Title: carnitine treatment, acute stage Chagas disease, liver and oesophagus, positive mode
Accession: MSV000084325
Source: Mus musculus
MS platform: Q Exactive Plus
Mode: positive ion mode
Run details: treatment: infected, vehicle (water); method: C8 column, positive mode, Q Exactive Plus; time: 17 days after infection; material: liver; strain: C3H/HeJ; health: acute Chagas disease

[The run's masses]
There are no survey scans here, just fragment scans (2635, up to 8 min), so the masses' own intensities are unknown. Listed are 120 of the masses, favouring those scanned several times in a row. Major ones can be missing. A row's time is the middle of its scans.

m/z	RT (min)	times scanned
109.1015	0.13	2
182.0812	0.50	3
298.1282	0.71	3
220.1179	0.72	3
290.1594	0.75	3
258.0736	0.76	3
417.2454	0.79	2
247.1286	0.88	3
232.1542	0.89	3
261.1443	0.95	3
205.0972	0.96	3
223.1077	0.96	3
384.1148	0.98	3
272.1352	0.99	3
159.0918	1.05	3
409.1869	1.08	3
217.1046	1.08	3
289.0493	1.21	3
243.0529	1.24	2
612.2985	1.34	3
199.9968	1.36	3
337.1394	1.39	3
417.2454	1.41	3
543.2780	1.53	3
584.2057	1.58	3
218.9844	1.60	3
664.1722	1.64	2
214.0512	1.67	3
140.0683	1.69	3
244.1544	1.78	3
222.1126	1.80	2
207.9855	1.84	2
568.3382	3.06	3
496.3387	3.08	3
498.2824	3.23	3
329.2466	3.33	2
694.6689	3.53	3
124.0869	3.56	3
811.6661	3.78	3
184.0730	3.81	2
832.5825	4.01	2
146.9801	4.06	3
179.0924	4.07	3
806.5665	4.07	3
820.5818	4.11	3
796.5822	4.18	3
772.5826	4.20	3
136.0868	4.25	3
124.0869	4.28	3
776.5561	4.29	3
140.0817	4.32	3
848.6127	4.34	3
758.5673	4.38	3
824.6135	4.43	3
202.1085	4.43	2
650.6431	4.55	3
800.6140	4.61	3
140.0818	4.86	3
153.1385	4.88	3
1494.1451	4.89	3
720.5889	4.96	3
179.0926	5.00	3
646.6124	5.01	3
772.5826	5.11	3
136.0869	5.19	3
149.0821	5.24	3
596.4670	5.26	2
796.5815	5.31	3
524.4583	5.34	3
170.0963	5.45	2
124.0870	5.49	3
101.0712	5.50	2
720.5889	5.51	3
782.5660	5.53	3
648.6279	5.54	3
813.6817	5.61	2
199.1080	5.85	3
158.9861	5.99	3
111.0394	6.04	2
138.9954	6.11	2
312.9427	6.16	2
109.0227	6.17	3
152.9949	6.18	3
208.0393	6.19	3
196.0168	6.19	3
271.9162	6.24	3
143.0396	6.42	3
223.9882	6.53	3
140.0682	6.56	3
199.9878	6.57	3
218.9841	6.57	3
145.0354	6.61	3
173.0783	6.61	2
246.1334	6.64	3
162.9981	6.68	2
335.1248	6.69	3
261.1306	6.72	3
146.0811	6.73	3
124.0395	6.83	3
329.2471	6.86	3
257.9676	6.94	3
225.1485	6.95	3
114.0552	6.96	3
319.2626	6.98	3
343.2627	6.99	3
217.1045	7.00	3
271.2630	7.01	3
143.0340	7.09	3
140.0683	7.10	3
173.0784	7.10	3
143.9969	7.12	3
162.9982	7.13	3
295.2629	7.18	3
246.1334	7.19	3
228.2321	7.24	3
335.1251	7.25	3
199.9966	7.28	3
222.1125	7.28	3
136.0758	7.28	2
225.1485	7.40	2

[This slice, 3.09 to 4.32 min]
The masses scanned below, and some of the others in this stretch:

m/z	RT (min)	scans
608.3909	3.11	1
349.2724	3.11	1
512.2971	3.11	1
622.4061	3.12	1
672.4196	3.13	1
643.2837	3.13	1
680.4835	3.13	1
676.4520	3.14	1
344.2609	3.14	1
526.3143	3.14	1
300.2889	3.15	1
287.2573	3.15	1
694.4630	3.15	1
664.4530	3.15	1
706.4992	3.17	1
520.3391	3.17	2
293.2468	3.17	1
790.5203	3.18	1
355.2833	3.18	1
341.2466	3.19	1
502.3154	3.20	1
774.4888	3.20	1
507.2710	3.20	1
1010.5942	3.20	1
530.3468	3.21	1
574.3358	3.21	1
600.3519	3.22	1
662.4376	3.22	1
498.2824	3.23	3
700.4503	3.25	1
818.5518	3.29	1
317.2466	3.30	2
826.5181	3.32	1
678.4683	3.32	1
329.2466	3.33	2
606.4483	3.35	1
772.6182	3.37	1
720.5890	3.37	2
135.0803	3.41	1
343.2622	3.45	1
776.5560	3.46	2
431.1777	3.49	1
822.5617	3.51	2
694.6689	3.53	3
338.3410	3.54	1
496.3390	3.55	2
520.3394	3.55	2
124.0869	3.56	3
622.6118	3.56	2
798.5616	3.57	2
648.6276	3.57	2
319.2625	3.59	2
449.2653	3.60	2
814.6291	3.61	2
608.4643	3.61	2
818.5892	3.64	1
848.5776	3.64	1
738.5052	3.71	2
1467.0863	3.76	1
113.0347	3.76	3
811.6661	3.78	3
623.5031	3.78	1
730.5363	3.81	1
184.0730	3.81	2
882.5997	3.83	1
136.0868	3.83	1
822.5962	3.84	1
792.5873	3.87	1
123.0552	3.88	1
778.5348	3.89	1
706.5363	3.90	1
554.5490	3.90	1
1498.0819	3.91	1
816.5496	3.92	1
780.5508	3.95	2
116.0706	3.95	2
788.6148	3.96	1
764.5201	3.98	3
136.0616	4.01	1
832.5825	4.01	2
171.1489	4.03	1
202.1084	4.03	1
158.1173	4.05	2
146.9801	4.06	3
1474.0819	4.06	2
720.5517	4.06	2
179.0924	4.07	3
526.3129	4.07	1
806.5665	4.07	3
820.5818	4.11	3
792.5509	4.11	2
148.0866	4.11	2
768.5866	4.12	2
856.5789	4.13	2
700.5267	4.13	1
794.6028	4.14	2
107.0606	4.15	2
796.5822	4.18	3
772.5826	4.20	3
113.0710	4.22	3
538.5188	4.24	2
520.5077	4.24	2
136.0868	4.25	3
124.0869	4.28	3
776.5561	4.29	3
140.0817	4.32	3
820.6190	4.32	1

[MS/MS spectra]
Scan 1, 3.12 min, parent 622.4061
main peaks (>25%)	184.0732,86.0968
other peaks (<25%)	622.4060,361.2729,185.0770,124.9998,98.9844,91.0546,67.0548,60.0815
Probably PC 23:1;O, C31H60NO9P, as [M+H]+.
Peaks: 60.0815 C3H10N+; 67.0548 C5H7+; 86.0968 C5H12N+; 91.0546 C7H7+; 98.9844 H4O4P+; 124.9998 C2H6O4P+; 184.0732 C5H15NO4P+; 622.4060 C31H61NO9P+ precursor

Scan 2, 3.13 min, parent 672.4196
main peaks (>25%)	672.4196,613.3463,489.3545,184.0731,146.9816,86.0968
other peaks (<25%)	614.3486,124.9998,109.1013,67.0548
Ion formula probably C33H64NNaO9P+.
Peaks: 67.0548 C5H7+; 86.0968 C5H12N+; 109.1013 C8H13+; 146.9816 C2H5NaO4P+; 489.3545 C28H50NaO5+; 613.3463 C30H55NaO9P+ (loss of C3H9N); 672.4196 C33H64NNaO9P+ precursor

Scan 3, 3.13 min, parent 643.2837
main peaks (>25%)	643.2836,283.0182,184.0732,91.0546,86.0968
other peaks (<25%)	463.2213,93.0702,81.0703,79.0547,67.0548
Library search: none. Candidate ion formulas, none certain: C28H48KN2O12+, score 0.08. Neutral losses: C6H12O6 to 463.2213. Low-mass fragments fit 93.0702 C7H9+, 91.0546 C7H7+, 86.0968 C5H12N+, 81.0703 C6H9+, 79.0547 C6H7+, 67.0548 C5H7+. Often a marker: 91.0546 (benzyl or tropylium); isomers are possible.

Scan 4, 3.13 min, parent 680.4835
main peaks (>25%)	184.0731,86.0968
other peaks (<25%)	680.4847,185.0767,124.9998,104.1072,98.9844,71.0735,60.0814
Ion formula probably C35H71NO9P+.
Peaks: 60.0814 C3H10N+; 86.0968 C5H12N+; 124.9998 C2H6O4P+; 184.0731 C5H15NO4P+; 680.4847 C35H71NO9P+ precursor

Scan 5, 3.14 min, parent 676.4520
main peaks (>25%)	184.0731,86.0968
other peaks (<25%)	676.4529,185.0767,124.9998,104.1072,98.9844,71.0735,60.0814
Ion formula probably C35H67NO9P+.
Peaks: 60.0814 C3H10N+; 86.0968 C5H12N+; 124.9998 C2H6O4P+; 184.0731 C5H15NO4P+; 676.4529 C35H67NO9P+ precursor

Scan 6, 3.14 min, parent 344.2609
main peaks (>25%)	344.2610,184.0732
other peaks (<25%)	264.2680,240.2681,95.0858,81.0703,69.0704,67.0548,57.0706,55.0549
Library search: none. No formula scored well. Low-mass fragments fit 95.0858 C7H11+, 81.0703 C6H9+, 69.0704 C5H9+, 67.0548 C5H7+, 57.0706 C4H9+, 55.0549 C4H7+.

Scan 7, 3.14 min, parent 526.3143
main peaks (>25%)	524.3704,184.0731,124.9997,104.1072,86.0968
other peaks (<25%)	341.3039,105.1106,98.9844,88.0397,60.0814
Tentatively the lipid LPS 18:0 (C24H48NO9P, [M+H]+).
Peaks: 60.0814 C3H10N+; 86.0968 C5H12N+; 88.0397 C3H6NO2+; 98.9844 H4O4P+; 104.1072 C5H14NO+; 124.9997 C2H6O4P+; 184.0731 C5H15NO4P+; 341.3039 C21H41O3+

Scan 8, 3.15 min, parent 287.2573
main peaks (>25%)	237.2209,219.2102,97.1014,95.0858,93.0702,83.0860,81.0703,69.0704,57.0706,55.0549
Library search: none. No formula scored well. Low-mass fragments fit 97.1014 C7H13+, 83.0860 C6H11+, 81.0703 C6H9+, 69.0704 C5H9+, 57.0706 C4H9+, 55.0549 C4H7+.

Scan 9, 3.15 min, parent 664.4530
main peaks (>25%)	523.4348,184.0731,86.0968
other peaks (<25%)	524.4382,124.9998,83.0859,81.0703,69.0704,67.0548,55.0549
Ion formula probably C34H67NO9P+.
Peaks: 55.0549 C4H7+; 67.0548 C5H7+; 69.0704 C5H9+; 81.0703 C6H9+; 83.0859 C6H11+; 86.0968 C5H12N+; 124.9998 C2H6O4P+; 184.0731 C5H15NO4P+; 523.4348 C32H59O5+

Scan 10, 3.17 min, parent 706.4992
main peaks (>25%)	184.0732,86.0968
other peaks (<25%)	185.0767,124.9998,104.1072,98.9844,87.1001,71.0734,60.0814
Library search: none. No formula scored well. Low-mass fragments fit 86.0968 C5H12N+, 60.0814 C3H10N+.

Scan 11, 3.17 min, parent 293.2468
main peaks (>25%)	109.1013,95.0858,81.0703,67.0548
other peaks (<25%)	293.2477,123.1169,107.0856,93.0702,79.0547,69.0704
Tentatively the lipid FA 18:3 methyl ester (C19H32O2, [M+H]+).
Peaks: 67.0548 C5H7+; 69.0704 C5H9+; 79.0547 C6H7+; 81.0703 C6H9+; 93.0702 C7H9+; 95.0858 C7H11+; 107.0856 C8H11+; 109.1013 C8H13+; 123.1169 C9H15+; 293.2477 C19H33O2+ precursor

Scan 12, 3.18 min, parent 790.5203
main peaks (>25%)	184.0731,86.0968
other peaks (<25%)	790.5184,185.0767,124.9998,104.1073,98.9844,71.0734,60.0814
Ion formula probably C41H77NO11P+.
Ranked candidates for C41H77NO11P [M+H]+: CCCCCCCCCCCCCCC(=O)OCC(COP(=O)(O)OCC[N+](C)(C)C)OC(=O)CC=CCC1C(O)CC(O)C1C=CC(O)CCCCC (10%); CCCCCCCCCCCCCCC(=O)OC(COC(=O)CC=CCC1C(O)CC(O)C1C=CC(O)CCCCC)COP(=O)(O)OCC[N+](C)(C)C (8%); CCCCCCCCCCCCCCCC(=O)OCC(COP(=O)(O)OCC[N+](C)(C)C)OC(=O)CCCCCCCC(C=CC=O)OC1CCCCO1 (5%); other (77%)
Peaks: 60.0814 C3H10N+; 86.0968 C5H12N+; 124.9998 C2H6O4P+; 184.0731 C5H15NO4P+; 790.5184 C41H77NO11P+ precursor

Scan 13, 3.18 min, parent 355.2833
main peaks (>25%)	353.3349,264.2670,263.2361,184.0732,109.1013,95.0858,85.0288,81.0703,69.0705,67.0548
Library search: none. No formula scored well. Low-mass fragments fit 109.1013 C8H13+, 95.0858 C7H11+, 85.0288 C4H5O2+, 81.0703 C6H9+, 69.0705 C5H9+, 67.0548 C5H7+.

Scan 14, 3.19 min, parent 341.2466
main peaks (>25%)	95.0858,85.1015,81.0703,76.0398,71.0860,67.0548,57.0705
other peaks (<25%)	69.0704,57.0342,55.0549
Ion formula probably C23H33O2+.
Peaks: 55.0549 C4H7+; 57.0342 C3H5O+; 57.0705 C4H9+; 67.0548 C5H7+; 69.0704 C5H9+; 71.0860 C5H11+; 81.0703 C6H9+; 85.1015 C6H13+; 95.0858 C7H11+

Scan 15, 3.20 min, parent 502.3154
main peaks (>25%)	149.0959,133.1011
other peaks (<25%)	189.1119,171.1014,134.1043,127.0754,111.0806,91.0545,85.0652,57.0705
[M+NH4]+ of C29H40O6; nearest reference CCCc1ccc(C2OC(C(O)CO)C3OC(c4ccc(CCC)cc4)OC(CCC)C3O2)cc1, or a close isomer.
Peaks: 85.0652 C5H9O+; 91.0545 C7H7+; 133.1011 C10H13+; 149.0959 C10H13O+; 171.1014 C9H15O3+; 189.1119 C9H17O4+

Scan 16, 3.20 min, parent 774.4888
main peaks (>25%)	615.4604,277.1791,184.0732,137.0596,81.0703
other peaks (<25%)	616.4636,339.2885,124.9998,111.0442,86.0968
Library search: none. No formula scored well. Low-mass fragments fit 86.0968 C5H12N+, 81.0703 C6H9+.

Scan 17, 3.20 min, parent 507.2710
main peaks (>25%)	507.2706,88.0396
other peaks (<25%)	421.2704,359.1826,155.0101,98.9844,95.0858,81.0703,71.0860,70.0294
Appears at about the same time as scan 15, and the two masses fit one molecule, C29H40O6, as [M+NH4]+ there and [M+Na]+ here. The ion is then C29H40NaO6+.

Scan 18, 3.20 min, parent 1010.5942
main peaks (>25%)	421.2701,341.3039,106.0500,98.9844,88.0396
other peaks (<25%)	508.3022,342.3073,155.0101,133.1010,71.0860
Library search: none. No formula scored well. Low-mass fragments fit 133.1010 C10H13+, 106.0500 C3H8NO3+, 88.0396 C3H6NO2+, 71.0860 C5H11+.

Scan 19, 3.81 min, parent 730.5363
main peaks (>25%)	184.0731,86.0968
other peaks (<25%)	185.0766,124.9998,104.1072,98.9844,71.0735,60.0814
Fragments are those of a phosphatidylcholine. Mass fits PC 32:2, C40H76NO8P, as [M+H]+.
Peaks: 60.0814 C3H10N+; 86.0968 C5H12N+; 124.9998 C2H6O4P+; 184.0731 C5H15NO4P+

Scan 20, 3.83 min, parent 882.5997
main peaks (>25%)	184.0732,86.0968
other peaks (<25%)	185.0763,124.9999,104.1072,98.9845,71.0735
phosphatidylcholine; PC 44:10; C52H84NO8P; [M+H]+. Sum composition; the individual chains are not resolved.
Peaks: 86.0968 C5H12N+; 98.9845 H4O4P+; 124.9999 C2H6O4P+; 184.0732 C5H15NO4P+

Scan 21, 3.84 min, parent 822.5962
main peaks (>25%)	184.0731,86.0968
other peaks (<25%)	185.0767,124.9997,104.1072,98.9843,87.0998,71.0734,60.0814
The ion is C47H85NO8P+. Class: Glycerophospholipids.
Peaks: 60.0814 C3H10N+; 86.0968 C5H12N+; 98.9843 H4O4P+; 124.9997 C2H6O4P+; 184.0731 C5H15NO4P+

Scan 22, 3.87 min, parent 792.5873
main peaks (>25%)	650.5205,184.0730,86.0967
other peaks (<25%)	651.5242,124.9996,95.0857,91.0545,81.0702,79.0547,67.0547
ether phosphatidylcholine; PC O-38:6; C46H82NO7P; [M+H]+. Sum composition; the individual chains are not resolved.
Peaks: 67.0547 C5H7+; 79.0547 C6H7+; 81.0702 C6H9+; 86.0967 C5H12N+; 91.0545 C7H7+; 95.0857 C7H11+; 124.9996 C2H6O4P+; 184.0730 C5H15NO4P+

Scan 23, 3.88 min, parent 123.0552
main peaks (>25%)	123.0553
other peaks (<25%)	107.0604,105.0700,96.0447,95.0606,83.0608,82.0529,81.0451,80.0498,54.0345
C6H7N2O+; most likely C6H6N2O as [M+H]+. No structure assigned. Class: Pyridines and derivatives.
Ranked candidates for C6H6N2O [M+H]+: Nicotinamide, NC(=O)c1cccnc1 (48%); Isonicotinamide, NC(=O)c1ccncc1 (10%); other (42%)
Peaks: 54.0345 C3H4N+ (loss of C3H3NO); 80.0498 C5H6N+ (loss of HNCO); 81.0451 C4H5N2+ (loss of C2H2O); 95.0606 C5H7N2+ (loss of CO); 96.0447 C5H6NO+ (loss of HCN); 123.0553 C6H7N2O+ precursor

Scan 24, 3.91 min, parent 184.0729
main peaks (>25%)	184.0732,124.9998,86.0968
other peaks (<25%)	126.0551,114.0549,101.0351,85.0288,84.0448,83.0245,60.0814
Tentatively Phosphocholine, C[N+](C)(C)CCOP(=O)([O-])O (C5H15NO4P, [M]+).
Ranked candidates for C5H14NO4P [M]+: Phosphocholine, C[N+](C)(C)CCOP(=O)([O-])O (66%); other (34%)
Peaks: 60.0814 C3H10N+; 84.0448 C4H6NO+; 86.0968 C5H12N+ (loss of H3PO4); 124.9998 C2H6O4P+ (loss of C3H9N); 184.0732 C5H15NO4P+ precursor

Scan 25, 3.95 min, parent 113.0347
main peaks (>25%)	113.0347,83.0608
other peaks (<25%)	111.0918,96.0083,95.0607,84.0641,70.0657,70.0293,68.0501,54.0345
The ion is C4H5N2O2+.

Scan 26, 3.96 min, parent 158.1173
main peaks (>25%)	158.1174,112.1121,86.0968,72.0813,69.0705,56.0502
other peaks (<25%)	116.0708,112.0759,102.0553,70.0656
C8H16NO2+; most likely C8H15NO2 as [M+H]+. No structure assigned.
Ranked candidates for C8H15NO2 [M+H]+: 2-(ethenylamino)-4-methylpentanoic acid, C=CNC(CC(C)C)C(=O)O (13%); 2-methyl-4-(2-methylpropyl)-1,3-oxazolidin-5-one, CC(C)CC1NC(C)OC1=O (4%); other (83%)
Peaks: 56.0502 C3H6N+; 69.0705 C5H9+ (loss of C3H7NO2); 70.0656 C4H8N+ (loss of C4H8O2); 72.0813 C4H10N+ (loss of C4H6O2); 86.0968 C5H12N+ (loss of C3H4O2); 102.0553 C4H8NO2+ (loss of C4H8); 112.0759 C6H10NO+ (loss of C2H6O); 112.1121 C7H14N+ (loss of CH2O2); 116.0708 C5H10NO2+ (loss of C3H6); 158.1174 C8H16NO2+ precursor

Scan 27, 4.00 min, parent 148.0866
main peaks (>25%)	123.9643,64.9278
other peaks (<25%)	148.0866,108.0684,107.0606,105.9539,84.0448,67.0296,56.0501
Ion formula probably C8H10N3+. Some main peaks are unassigned, so the spectrum may be mixed.

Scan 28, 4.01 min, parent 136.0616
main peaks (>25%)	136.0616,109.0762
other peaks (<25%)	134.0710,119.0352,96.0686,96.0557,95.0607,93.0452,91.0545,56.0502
The ion is C5H6N5+.

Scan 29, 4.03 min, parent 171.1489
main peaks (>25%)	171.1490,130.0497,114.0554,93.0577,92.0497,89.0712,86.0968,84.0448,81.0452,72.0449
Ion formula probably C9H19N2O+.
Peaks: 72.0449 C3H6NO+ (loss of C6H13N); 81.0452 C4H5N2+; 84.0448 C4H6NO+ (loss of C5H13N); 86.0968 C5H12N+ (loss of C4H7NO); 89.0712 C3H9N2O+ (loss of C6H10); 92.0497 C6H6N+; 93.0577 C6H7N+•; 171.1490 C9H19N2O+ precursor

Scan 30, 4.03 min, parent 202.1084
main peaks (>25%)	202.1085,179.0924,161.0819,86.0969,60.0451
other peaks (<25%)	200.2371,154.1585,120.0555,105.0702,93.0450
The ion is C10H12N5+. This scan alone may not settle the call.

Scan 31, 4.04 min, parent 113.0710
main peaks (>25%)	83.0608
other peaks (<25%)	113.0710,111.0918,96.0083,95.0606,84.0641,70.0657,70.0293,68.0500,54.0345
C5H9N2O+; most likely C5H8N2O as [M+H]+. No structure assigned.
Peaks: 54.0345 C3H4N+ (loss of C2H5NO); 68.0500 C4H6N+ (loss of CH3NO); 70.0293 C3H4NO+ (loss of C2H5N); 70.0657 C4H8N+ (loss of HNCO); 83.0608 C4H7N2+ (loss of CH2O); 113.0710 C5H9N2O+ precursor

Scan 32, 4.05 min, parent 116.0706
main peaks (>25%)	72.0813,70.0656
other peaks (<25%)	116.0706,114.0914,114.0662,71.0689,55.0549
Tentatively Proline, O=C(O)C1CCCN1 (C5H9NO2, [M+H]+).
Ranked candidates for C5H9NO2 [M+H]+: Proline, O=C(O)C1CCCN1 (68%); 2-imino-3-methylbutanoic acid, CC(C)C(=N)C(=O)O (4%); 2-(prop-1-enylamino)acetic acid, CC=CNCC(=O)O (3%); other (25%)
Peaks: 55.0549 C4H7+ (loss of CH3NO2); 70.0656 C4H8N+ (loss of CH2O2); 72.0813 C4H10N+ (loss of CO2); 116.0706 C5H10NO2+ precursor

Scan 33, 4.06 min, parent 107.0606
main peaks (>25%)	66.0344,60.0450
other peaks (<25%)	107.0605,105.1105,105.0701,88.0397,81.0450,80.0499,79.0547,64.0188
Ion formula probably C6H7N2+. Possibly formed in the source. Some main peaks are unassigned, so the spectrum may be mixed.

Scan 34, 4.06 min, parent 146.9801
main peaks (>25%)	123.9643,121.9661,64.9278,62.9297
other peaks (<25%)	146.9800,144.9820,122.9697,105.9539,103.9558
Likely inorganic or metal-containing ion.

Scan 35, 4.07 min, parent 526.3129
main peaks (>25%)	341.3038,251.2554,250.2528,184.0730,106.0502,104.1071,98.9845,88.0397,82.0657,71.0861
Tentatively the lipid LPS 18:0 (C24H48NO9P, [M+H]+).
Peaks: 71.0861 C5H11+; 82.0657 C5H8N+; 88.0397 C3H6NO2+; 98.9845 H4O4P+; 104.1071 C5H14NO+; 106.0502 C3H8NO3+; 184.0730 C5H15NO4P+; 250.2528 C17H32N+; 341.3038 C21H41O3+

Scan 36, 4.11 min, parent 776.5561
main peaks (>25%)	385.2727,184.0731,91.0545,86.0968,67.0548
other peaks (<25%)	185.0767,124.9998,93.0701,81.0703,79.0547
Ion formula probably C45H79NO7P+.
Peaks: 67.0548 C5H7+; 79.0547 C6H7+; 81.0703 C6H9+; 86.0968 C5H12N+; 91.0545 C7H7+; 93.0701 C7H9+; 124.9998 C2H6O4P+; 184.0731 C5H15NO4P+

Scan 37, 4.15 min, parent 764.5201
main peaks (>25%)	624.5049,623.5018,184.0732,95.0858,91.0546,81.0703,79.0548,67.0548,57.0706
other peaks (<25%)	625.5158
The ion is C43H75NO8P+.
Peaks: 57.0706 C4H9+; 67.0548 C5H7+; 79.0548 C6H7+; 81.0703 C6H9+; 91.0546 C7H7+; 95.0858 C7H11+; 184.0732 C5H15NO4P+

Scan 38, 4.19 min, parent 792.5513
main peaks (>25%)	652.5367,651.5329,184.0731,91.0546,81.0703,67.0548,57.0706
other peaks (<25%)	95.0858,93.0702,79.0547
The ion is C45H79NO8P+.
Peaks: 57.0706 C4H9+; 67.0548 C5H7+; 79.0547 C6H7+; 81.0703 C6H9+; 91.0546 C7H7+; 93.0702 C7H9+; 95.0858 C7H11+; 184.0731 C5H15NO4P+

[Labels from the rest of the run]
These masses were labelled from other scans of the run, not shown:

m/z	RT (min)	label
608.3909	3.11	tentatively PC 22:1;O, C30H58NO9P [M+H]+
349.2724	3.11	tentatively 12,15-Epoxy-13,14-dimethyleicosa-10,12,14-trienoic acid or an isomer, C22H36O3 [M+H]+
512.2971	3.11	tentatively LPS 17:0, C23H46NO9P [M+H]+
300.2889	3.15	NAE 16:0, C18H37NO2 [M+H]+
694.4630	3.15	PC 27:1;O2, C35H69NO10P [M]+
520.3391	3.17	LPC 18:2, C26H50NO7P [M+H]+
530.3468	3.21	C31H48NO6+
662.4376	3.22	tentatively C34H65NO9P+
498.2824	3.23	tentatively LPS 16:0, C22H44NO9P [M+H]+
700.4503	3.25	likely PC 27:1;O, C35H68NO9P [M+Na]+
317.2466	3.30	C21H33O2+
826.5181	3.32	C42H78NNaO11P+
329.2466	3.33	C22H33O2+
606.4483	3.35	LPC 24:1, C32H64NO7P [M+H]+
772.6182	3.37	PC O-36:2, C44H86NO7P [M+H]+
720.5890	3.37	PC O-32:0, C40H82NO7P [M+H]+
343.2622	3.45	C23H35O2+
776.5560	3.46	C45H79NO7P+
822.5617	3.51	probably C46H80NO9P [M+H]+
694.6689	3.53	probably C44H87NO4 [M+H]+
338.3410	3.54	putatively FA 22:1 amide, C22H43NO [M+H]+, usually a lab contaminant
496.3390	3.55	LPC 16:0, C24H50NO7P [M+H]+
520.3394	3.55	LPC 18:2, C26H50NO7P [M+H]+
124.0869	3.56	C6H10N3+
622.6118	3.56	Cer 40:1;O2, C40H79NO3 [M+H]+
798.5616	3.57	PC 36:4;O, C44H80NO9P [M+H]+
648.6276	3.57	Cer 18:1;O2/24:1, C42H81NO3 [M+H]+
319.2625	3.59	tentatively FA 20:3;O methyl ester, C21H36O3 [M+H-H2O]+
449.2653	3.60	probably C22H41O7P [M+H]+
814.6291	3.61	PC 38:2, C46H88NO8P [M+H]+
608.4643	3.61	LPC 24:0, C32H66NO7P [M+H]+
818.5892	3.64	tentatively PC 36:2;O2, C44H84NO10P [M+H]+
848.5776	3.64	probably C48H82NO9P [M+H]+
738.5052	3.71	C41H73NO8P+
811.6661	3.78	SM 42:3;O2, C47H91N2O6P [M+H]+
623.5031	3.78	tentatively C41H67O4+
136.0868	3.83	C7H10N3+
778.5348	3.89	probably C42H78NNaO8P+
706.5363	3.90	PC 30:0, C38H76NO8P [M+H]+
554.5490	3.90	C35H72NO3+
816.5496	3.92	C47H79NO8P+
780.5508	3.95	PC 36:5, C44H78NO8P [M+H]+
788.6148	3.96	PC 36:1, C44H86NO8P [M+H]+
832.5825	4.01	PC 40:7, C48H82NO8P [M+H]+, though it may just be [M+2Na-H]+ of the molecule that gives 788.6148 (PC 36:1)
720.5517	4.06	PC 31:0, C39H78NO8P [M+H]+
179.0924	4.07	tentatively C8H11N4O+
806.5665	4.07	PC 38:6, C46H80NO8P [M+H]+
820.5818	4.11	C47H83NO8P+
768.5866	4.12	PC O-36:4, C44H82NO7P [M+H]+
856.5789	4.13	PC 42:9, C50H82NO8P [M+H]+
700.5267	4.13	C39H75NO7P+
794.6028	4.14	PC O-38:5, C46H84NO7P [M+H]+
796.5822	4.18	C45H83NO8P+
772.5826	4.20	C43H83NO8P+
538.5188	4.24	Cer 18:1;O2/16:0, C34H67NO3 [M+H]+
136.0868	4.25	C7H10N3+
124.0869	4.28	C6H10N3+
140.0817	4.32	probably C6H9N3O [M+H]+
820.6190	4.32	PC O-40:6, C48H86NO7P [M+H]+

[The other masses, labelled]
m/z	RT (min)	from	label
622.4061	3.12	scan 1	likely PC 23:1;O, C31H60NO9P [M+H]+
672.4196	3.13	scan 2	tentatively C33H64NNaO9P+
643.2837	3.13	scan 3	unknown
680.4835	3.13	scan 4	tentatively C35H71NO9P+
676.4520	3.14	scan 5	tentatively C35H67NO9P+
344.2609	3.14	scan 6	unknown
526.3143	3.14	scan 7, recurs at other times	tentatively LPS 18:0, C24H48NO9P [M+H]+ (perhaps background, or a peak's tail)
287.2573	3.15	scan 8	unknown
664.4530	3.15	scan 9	tentatively C34H67NO9P+
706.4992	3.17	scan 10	unknown
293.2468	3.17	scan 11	tentatively FA 18:3 methyl ester, C19H32O2 [M+H]+
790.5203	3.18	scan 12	tentatively C41H77NO11P+
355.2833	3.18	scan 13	unknown
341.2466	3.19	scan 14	tentatively C23H33O2+
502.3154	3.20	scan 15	tentatively CCCc1ccc(C2OC(C(O)CO)C3OC(c4ccc(CCC)cc4)OC(CCC)C3O2)cc1 or an isomer, C29H40O6 [M+NH4]+
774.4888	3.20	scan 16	unknown
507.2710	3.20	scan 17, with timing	probably [M+Na]+ of the molecule that gives 502.3154 (C29H40O6)
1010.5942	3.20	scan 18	unknown
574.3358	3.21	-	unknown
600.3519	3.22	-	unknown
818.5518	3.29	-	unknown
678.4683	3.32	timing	probably [M+H]+ of the molecule that gives 700.4503 (likely PC 27:1;O)
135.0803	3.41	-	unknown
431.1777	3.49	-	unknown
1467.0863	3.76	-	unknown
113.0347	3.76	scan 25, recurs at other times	probably C4H5N2O2+ (perhaps background, or a peak's tail)
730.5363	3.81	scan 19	PC 32:2, C40H76NO8P [M+H]+
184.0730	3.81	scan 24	tentatively Phosphocholine, C5H15NO4P [M]+
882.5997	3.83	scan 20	PC 44:10, C52H84NO8P [M+H]+
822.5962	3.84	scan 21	C47H85NO8P+
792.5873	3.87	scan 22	PC O-38:6, C46H82NO7P [M+H]+
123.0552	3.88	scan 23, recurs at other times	probably C6H6N2O [M+H]+ (perhaps background, or a peak's tail)
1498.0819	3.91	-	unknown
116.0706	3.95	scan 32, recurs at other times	tentatively Proline, C5H9NO2 [M+H]+ (perhaps background, or a peak's tail)
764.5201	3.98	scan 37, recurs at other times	C43H75NO8P+ (perhaps background, or a peak's tail)
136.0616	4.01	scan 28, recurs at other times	probably C5H6N5+ (perhaps background, or a peak's tail)
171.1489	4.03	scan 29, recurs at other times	tentatively C9H19N2O+ (perhaps background, or a peak's tail)
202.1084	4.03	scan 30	probably C10H12N5+
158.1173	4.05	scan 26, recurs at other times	probably C8H15NO2 [M+H]+ (perhaps background, or a peak's tail)
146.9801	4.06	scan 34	probably an inorganic or metal-containing ion
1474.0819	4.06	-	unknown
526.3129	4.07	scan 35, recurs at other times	tentatively LPS 18:0, C24H48NO9P [M+H]+ (perhaps background, or a peak's tail)
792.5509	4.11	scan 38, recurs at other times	C45H79NO8P+ (perhaps background, or a peak's tail)
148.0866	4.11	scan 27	tentatively C8H10N3+ (the spectrum may be mixed)
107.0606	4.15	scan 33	tentatively C6H7N2+ (the spectrum may be mixed)
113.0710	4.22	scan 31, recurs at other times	probably C5H8N2O [M+H]+ (perhaps background, or a peak's tail)
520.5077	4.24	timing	probably [M+H-H2O]+ of the molecule that gives 538.5188 (Cer 18:1;O2/16:0)
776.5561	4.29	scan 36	tentatively C45H79NO7P+

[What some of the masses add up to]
- At 3.20 min, 2 masses probably come from one molecule, tentatively CCCc1ccc(C2OC(C(O)CO)C3OC(c4ccc(CCC)cc4)OC(CCC)C3O2)cc1 or an isomer (C29H40O6): 502.3154 [M+NH4]+ and 507.2710 [M+Na]+.
- At 3.25 min, 2 masses probably come from one molecule, likely PC 27:1;O (C35H68NO9P): 700.4503 [M+Na]+ and 678.4683 [M+H]+.
- At 4.24 min, 2 masses probably come from one molecule, Cer 18:1;O2/16:0 (C34H67NO3): 538.5188 [M+H]+ and 520.5077 [M+H-H2O]+.